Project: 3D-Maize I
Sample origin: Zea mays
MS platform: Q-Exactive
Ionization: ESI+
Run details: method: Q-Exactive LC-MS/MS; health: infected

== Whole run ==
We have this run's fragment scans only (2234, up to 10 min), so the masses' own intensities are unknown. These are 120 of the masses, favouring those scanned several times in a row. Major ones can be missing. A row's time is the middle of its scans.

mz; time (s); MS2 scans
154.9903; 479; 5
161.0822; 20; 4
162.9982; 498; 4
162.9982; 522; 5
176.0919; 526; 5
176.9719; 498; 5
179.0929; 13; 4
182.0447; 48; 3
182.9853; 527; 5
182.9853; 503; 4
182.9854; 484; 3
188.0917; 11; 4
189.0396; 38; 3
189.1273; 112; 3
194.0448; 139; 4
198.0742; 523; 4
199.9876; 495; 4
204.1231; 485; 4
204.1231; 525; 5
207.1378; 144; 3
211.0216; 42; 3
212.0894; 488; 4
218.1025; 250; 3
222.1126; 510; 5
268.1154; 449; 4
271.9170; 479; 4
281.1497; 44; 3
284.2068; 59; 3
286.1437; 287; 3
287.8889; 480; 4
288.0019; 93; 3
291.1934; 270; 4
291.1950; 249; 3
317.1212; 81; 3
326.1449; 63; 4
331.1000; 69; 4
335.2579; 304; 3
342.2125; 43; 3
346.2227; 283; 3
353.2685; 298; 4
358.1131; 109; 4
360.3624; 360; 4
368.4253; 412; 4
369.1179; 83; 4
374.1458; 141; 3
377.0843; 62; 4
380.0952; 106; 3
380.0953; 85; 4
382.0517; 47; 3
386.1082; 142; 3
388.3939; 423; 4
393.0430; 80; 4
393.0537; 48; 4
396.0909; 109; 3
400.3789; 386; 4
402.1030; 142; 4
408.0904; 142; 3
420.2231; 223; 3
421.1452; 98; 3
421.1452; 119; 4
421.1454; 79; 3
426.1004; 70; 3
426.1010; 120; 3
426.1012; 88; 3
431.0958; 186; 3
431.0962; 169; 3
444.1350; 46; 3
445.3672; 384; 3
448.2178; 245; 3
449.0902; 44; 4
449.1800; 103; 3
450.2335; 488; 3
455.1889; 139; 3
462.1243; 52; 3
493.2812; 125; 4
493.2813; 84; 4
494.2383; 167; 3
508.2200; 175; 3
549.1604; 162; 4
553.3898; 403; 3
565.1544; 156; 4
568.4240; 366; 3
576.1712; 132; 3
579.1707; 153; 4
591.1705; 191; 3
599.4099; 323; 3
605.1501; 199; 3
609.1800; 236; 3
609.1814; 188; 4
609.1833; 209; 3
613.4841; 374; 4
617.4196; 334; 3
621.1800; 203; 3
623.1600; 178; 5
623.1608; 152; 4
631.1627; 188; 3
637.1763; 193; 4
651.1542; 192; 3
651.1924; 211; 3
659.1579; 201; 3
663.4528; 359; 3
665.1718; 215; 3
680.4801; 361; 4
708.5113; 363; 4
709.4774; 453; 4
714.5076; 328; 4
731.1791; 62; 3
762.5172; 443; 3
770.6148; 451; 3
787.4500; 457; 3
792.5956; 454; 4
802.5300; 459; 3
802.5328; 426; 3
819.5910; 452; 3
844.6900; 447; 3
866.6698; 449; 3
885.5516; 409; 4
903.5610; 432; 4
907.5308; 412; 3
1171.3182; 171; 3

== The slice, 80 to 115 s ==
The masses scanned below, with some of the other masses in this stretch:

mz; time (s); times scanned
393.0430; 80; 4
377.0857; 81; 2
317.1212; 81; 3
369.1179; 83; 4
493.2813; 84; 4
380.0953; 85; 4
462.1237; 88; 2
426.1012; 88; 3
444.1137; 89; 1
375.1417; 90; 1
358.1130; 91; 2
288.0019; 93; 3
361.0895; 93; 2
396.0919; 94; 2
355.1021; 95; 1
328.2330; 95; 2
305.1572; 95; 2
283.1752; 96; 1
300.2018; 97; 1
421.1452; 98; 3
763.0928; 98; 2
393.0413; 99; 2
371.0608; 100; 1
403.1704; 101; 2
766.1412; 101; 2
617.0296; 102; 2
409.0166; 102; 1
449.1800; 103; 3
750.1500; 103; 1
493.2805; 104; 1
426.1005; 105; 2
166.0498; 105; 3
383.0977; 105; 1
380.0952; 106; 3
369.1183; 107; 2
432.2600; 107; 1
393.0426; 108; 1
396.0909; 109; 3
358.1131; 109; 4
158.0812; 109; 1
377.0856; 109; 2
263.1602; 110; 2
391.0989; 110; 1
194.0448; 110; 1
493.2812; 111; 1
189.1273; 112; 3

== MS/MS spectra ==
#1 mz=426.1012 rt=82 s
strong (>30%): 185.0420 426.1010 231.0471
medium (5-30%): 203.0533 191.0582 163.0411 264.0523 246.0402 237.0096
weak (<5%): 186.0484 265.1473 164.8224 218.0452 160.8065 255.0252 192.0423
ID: Likely formula C16H21NO11 ([M+Na]+, ion C16H21NNaO11+). Confidence 0.92. Likely class: Organooxygen compounds.
Chance of each structure for C16H21NO11 [M+Na]+:
COc1ccc2c(c1OC)OC(OC1OC(CO)C(O)C(O)C1O)C(=O)N2O 0.46
COc1ccc2c(c1)OC(O)(C1(O)C(O)OC(CO)C(O)C1O)C(=O)N2OC 0.05
COc1cc2c(cc1OC)N(O)C(=O)C(OC1OC(CO)C(O)C(O)C1O)O2 (in silico) 0.04
COc1c(CO)ccc2c1OC(OC1OC(CO)C(O)C(O)C1O)C(=O)N2O 0.04
something else 0.41
Peak assignments:
185.0420 C6H10NaO5+
191.0582 C10H9NO3+•
203.0533 C6H12NaO6+
231.0471 C7H12NaO7+ loss of C9H9NO4
426.1010 precursor

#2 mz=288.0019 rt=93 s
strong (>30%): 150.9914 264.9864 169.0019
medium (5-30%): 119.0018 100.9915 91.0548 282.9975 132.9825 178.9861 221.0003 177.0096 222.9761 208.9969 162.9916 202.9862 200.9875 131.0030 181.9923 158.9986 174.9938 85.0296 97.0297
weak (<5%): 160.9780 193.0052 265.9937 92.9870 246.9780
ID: Likely calcium adduct ion: CaC9H9N2O5Na+. Confidence 0.73.

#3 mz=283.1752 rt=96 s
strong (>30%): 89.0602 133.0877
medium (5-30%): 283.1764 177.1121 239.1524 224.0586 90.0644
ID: C12H26O7, seen as [M+H]+. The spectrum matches Hexaethylene glycol, OCCOCCOCCOCCOCCOCCO (MSI level 2). (Organic oxygen compounds / Organooxygen compounds).
Peak assignments:
89.0602 C4H9O2+ from *CCOCCO
177.1121 C8H17O4+ from *CCOCCOCCOCCO
283.1764 precursor

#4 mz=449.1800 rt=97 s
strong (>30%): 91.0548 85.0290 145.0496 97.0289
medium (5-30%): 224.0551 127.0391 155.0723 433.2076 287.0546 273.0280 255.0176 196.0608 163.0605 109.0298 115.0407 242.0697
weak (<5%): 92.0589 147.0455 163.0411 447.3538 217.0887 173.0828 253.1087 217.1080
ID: Tentative composition C23H29O9+. Confidence 0.52.
Peak assignments:
85.0290 C4H5O2+
91.0548 C7H7+
97.0289 C5H5O2+
127.0391 C6H7O3+
145.0496 C6H9O4+
163.0605 C6H11O5+
287.0546 C15H11O6+ loss of C8H18O3

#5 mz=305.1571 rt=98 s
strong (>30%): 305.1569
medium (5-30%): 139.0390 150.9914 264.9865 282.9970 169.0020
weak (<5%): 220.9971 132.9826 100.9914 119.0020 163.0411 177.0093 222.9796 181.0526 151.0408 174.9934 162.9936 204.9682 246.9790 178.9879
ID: Comes out with scan 3, and the two masses fit one molecule, C12H26O7, as [M+H]+ there and [M+Na]+ here. The ion is then C12H26NaO7+.

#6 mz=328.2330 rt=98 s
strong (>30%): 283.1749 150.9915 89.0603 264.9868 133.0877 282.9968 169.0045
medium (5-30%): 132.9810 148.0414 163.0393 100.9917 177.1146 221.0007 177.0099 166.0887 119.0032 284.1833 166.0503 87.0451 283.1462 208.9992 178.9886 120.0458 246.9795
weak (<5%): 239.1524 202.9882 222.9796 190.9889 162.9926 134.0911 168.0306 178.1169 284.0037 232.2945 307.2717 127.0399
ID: Tentative composition C14H34NO7+.

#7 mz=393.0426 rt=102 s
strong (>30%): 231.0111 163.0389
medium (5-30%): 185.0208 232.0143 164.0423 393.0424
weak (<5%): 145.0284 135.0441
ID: [M+Na]+ of C15H14O11; best candidate, uncertain: 2-O-Caffeoylhydroxycitric acid, O=C(O)CC(O)(C(=O)O)C(OC(=O)C=Cc1ccc(O)c(O)c1)C(=O)O. Confidence 0.59.
Chance of each structure for C15H14O11 [M+Na]+:
2-O-Caffeoylhydroxycitric acid, O=C(O)CC(O)(C(=O)O)C(OC(=O)C=Cc1ccc(O)c(O)c1)C(=O)O 0.59
something else 0.41
Peak assignments:
145.0284 C9H5O2+
163.0389 C9H7O3+
185.0208 C9H6NaO3+
231.0111 C6H8NaO8+ loss of C9H6O3
393.0424 precursor

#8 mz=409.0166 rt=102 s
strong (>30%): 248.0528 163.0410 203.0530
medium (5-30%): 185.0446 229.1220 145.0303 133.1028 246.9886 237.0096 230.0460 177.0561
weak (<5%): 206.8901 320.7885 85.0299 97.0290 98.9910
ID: Comes out with scan 7, and together they fit one molecule, C15H14O11, as [M+Na]+ there and [M+K]+ here. That would make the ion C15H14KO11+.
Peak assignments:
185.0446 C8H9O5+
248.0528 C9H12O8+•

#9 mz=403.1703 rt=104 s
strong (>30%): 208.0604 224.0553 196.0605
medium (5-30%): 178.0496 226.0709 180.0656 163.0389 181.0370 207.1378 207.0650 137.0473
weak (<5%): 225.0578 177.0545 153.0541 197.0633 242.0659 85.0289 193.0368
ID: Tentative formulas, best first: C17H27N2O9+ 0.21. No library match.

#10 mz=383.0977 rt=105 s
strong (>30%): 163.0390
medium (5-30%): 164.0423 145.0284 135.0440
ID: Likely formula C17H18O10 ([M+H]+, ion C17H19O10+). Confidence 0.98. Likely class: Cinnamic acids and derivatives.
Chance of each structure for C17H18O10 [M+H]+:
O=C(C=Cc1ccc(O)c(O)c1)OC1C(O)CC2(C(=O)O)OC(CO)C1O2 0.07
O=C(C=Cc1ccc(O)c(O)c1)OCC1OC2(C(=O)O)CC(O)C(O)C1O2 0.06
O=C(C=Cc1ccc(O)c(O)c1)OC1CC2OC(C(=O)O)(OC2CO)C1O 0.06
something else 0.81
Peak assignments:
135.0440 C8H7O2+
145.0284 C9H5O2+
163.0390 C9H7O3+

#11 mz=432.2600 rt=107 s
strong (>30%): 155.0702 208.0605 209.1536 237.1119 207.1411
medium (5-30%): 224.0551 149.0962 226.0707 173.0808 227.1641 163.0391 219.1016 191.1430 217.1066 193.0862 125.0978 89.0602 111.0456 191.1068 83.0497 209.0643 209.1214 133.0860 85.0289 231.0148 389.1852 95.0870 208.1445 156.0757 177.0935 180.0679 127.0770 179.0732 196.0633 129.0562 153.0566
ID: Tentative composition C21H38NO8+. Confidence 0.81.
Peak assignments:
83.0497 C5H7O+
85.0289 C4H5O2+
89.0602 C4H9O2+
133.0860 C6H13O3+
149.0962 C10H13O+
155.0702 C8H11O3+
163.0391 C9H7O3+
173.0808 C8H13O4+
191.1068 C12H15O2+
191.1430 C13H19O+
193.0862 C11H13O3+
208.0605 C10H10NO4+
209.1536 C13H21O2+
217.1066 C10H17O5+
219.1016 C13H15O3+
224.0551 C10H10NO5+
226.0707 C10H12NO5+
227.1641 C13H23O3+
231.0148 C8H7O8+
237.1119 C13H17O4+

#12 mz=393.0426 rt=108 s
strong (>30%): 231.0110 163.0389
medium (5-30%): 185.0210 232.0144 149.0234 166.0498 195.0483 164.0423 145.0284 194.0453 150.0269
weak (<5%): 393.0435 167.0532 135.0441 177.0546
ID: [M+Na]+ of C15H14O11; best candidate, uncertain: 2-O-Caffeoylhydroxycitric acid, O=C(O)CC(O)(C(=O)O)C(OC(=O)C=Cc1ccc(O)c(O)c1)C(=O)O. Confidence 0.58.
Chance of each structure for C15H14O11 [M+Na]+:
2-O-Caffeoylhydroxycitric acid, O=C(O)CC(O)(C(=O)O)C(OC(=O)C=Cc1ccc(O)c(O)c1)C(=O)O 0.58
something else 0.42
Peak assignments:
135.0441 C8H7O2+
145.0284 C9H5O2+
149.0234 C8H5O3+
163.0389 C9H7O3+
185.0210 C9H6NaO3+
231.0110 C6H8NaO8+ loss of C9H6O3
393.0435 precursor

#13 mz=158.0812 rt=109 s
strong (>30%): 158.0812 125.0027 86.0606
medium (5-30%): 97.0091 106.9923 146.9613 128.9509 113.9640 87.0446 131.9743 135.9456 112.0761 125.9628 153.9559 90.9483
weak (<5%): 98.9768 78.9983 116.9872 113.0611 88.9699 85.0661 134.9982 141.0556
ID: The ion is C7H12NO3+. Another ion of the same compound would help confirm this. Some main peaks are unassigned, so the spectrum may be mixed.

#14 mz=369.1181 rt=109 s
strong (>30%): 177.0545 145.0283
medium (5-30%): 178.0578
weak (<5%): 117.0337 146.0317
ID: [M+H]+ of C17H20O9; best candidate, uncertain: 3-O-Feruloylquinic acid, COc1cc(C=CC(=O)OC2CC(O)(C(=O)O)CC(O)C2O)ccc1O. Confidence 0.68. Likely class: Organooxygen compounds.
Chance of each structure for C17H20O9 [M+H]+:
3-O-Feruloylquinic acid, COc1cc(C=CC(=O)OC2CC(O)(C(=O)O)CC(O)C2O)ccc1O 0.68
COc1ccc(C=CC(=O)OC2CC(O)(C(=O)O)CC(O)C2O)cc1O 0.08
4-Feruloylquinic acid, COc1cc(C=CC(=O)OC2C(O)CC(O)(C(=O)O)CC2O)ccc1O 0.04
something else 0.20
Peak assignments:
117.0337 C8H5O+
145.0283 C9H5O2+
177.0545 C10H9O3+ loss of C7H12O6

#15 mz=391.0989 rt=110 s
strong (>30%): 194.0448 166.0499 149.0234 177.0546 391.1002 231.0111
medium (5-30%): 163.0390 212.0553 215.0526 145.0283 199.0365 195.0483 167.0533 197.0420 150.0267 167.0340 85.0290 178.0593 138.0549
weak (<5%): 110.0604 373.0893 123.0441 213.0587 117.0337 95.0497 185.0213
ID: Elutes with scan 14, and together they fit one molecule, C17H20O9, as [M+H]+ there and [M+Na]+ here. So this ion is probably C17H20NaO9+.
Peak assignments:
85.0290 C4H5O2+
123.0441 C7H7O2+
145.0283 C9H5O2+
149.0234 C8H5O3+
163.0390 C9H7O3+
167.0340 C8H7O4+
177.0546 C10H9O3+
197.0420 C7H10NaO5+ loss of C10H10O4
199.0365 C10H8NaO3+ loss of C7H12O6
215.0526 C7H12NaO6+ loss of C10H8O3
231.0111 C6H8NaO8+ loss of C11H12O
373.0893 C17H18NaO8+ loss of H2O
391.1002 precursor

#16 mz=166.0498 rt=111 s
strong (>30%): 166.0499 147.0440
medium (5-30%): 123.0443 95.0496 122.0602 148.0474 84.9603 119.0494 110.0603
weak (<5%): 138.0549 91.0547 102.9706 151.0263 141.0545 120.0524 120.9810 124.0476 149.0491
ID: The ion is C8H8NO3+. Possibly formed in the source.

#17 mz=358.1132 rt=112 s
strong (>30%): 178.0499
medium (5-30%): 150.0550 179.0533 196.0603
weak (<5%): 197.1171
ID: [M+H]+ of C15H19NO9; probably HMBOA + O-Hex, COc1ccc2c(c1)OC(OC1OC(CO)C(O)C(O)C1O)C(=O)N2 or a near isomer. Confidence 0.75.
Peak assignments:
150.0550 C8H8NO2+
178.0499 C9H8NO3+ loss of C6H12O6
196.0603 C9H10NO4+ loss of C6H10O5

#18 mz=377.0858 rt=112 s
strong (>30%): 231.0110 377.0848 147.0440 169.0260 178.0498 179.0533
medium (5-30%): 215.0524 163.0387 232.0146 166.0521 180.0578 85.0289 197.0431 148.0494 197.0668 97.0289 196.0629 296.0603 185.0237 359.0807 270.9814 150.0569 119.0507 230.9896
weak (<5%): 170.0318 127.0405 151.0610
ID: [M+Na]+ of C16H18O9; best candidate, uncertain: Chlorogenic Acid, O=C(C=Cc1ccc(O)c(O)c1)OC1CC(O)(C(=O)O)CC(O)C1O. Confidence 0.59. Likely class: Organooxygen compounds.
Chance of each structure for C16H18O9 [M+Na]+:
Chlorogenic Acid, O=C(C=Cc1ccc(O)c(O)c1)OC1CC(O)(C(=O)O)CC(O)C1O 0.59
Cryptochlorogenic acid, O=C(C=Cc1ccc(O)c(O)c1)OC1C(O)CC(O)(C(=O)O)CC1O 0.09
1-Caffeoylquinic acid, O=C(C=Cc1ccc(O)c(O)c1)OC1(C(=O)O)CC(O)C(O)C(O)C1 0.03
something else 0.29
Peak assignments:
85.0289 C4H5O2+
97.0289 C5H5O2+
147.0440 C9H7O2+
163.0387 C9H7O3+
169.0260 C9H6NaO2+
197.0431 C7H10NaO5+ loss of C9H8O4
197.0668 C6H13O7+ loss of C10H5NaO2
215.0524 C7H12NaO6+ loss of C9H6O3
231.0110 C6H8NaO8+ loss of C10H10O
377.0848 precursor

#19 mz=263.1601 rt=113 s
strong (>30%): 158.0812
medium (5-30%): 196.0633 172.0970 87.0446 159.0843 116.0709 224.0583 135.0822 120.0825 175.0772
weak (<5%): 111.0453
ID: Mass differences fit C3H9NO2 to 172.0970. Fragments with one fitting formula: 172.0970 C8H14NO3+, 158.0812 C7H12NO3+, 116.0709 C5H10NO2+, 87.0446 C4H7O2+. Tentative formulas, best first: C11H23N2O5+ 0.14. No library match.

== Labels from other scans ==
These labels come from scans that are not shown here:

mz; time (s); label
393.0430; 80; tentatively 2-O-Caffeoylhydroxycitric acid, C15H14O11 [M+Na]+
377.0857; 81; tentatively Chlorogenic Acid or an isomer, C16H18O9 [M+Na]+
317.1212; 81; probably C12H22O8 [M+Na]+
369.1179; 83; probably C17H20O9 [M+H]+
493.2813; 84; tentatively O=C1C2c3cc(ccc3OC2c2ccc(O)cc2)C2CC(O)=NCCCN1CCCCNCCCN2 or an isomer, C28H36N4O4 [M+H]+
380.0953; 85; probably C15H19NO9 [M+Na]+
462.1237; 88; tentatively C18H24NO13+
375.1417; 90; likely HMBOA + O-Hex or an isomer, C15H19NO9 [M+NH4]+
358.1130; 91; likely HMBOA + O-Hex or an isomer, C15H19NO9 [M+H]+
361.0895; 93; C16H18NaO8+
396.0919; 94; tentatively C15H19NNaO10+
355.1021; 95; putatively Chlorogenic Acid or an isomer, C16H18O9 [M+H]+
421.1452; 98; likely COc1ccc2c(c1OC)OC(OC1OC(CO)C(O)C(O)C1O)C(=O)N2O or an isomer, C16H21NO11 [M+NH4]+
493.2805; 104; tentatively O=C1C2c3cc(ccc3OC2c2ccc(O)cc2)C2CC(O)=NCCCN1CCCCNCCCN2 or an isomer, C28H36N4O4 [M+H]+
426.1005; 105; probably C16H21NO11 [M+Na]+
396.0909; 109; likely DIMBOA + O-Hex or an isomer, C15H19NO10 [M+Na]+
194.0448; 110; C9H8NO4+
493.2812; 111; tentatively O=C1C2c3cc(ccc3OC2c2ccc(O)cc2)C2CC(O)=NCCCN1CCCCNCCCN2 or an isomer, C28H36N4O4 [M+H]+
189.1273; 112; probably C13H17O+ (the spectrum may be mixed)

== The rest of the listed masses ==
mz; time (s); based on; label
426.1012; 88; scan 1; probably C16H21NO11 [M+Na]+
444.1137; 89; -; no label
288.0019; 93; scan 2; probably a calcium adduct ion
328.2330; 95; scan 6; tentatively C14H34NO7+
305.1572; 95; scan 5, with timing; probably [M+Na]+ of the molecule that gives 283.1752 (putatively Hexaethylene glycol), usually a lab contaminant
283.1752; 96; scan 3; putatively Hexaethylene glycol, C12H26O7 [M+H]+, usually a lab contaminant
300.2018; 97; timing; probably [M+NH4]+ of the molecule that gives 283.1752 (putatively Hexaethylene glycol), usually a lab contaminant
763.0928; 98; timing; probably [2M+Na]+ of the molecule that gives 393.0413 (tentatively 2-O-Caffeoylhydroxycitric acid)
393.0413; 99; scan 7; tentatively 2-O-Caffeoylhydroxycitric acid, C15H14O11 [M+Na]+
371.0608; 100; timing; probably [M+H]+ of the molecule that gives 393.0413 (tentatively 2-O-Caffeoylhydroxycitric acid)
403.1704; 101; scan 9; no label
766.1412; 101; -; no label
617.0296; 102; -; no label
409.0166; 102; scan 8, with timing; probably [M+K]+ of the molecule that gives 393.0413 (tentatively 2-O-Caffeoylhydroxycitric acid)
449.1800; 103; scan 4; tentatively C23H29O9+
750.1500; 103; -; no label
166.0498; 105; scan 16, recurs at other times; probably C8H8NO3+ (perhaps background, or a peak's tail)
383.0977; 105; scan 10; probably C17H18O10 [M+H]+
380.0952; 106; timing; probably [M+Na]+ of the molecule that gives 358.1131 (likely HMBOA + O-Hex or an isomer)
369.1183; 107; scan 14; tentatively 3-O-Feruloylquinic acid, C17H20O9 [M+H]+
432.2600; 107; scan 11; tentatively C21H38NO8+
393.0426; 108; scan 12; tentatively 2-O-Caffeoylhydroxycitric acid, C15H14O11 [M+Na]+
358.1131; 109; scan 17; likely HMBOA + O-Hex or an isomer, C15H19NO9 [M+H]+
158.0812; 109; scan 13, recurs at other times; probably C7H12NO3+ (the spectrum may be mixed) (perhaps background, or a peak's tail)
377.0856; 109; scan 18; tentatively Chlorogenic Acid, C16H18O9 [M+Na]+
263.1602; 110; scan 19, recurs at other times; no label (perhaps background, or a peak's tail)
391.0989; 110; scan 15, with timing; probably [M+Na]+ of the molecule that gives 369.1183 (tentatively 3-O-Feruloylquinic acid)

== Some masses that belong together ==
- At 96 s, 3 masses probably come from one molecule, putatively Hexaethylene glycol (C12H26O7), usually a lab contaminant: 283.1752 [M+H]+, 305.1572 [M+Na]+ and 300.2018 [M+NH4]+.
- At 99 s, 4 masses probably come from one molecule, tentatively 2-O-Caffeoylhydroxycitric acid (C15H14O11): 393.0413 [M+Na]+, 371.0608 [M+H]+, 409.0166 [M+K]+ and 763.0928 [2M+Na]+.
- At 107 s, 2 masses probably come from one molecule, tentatively 3-O-Feruloylquinic acid (C17H20O9): 369.1183 [M+H]+ and 391.0989 [M+Na]+.
- At 109 s, 2 masses probably come from one molecule, likely HMBOA + O-Hex or an isomer (C15H19NO9): 358.1131 [M+H]+ and 380.0952 [M+Na]+.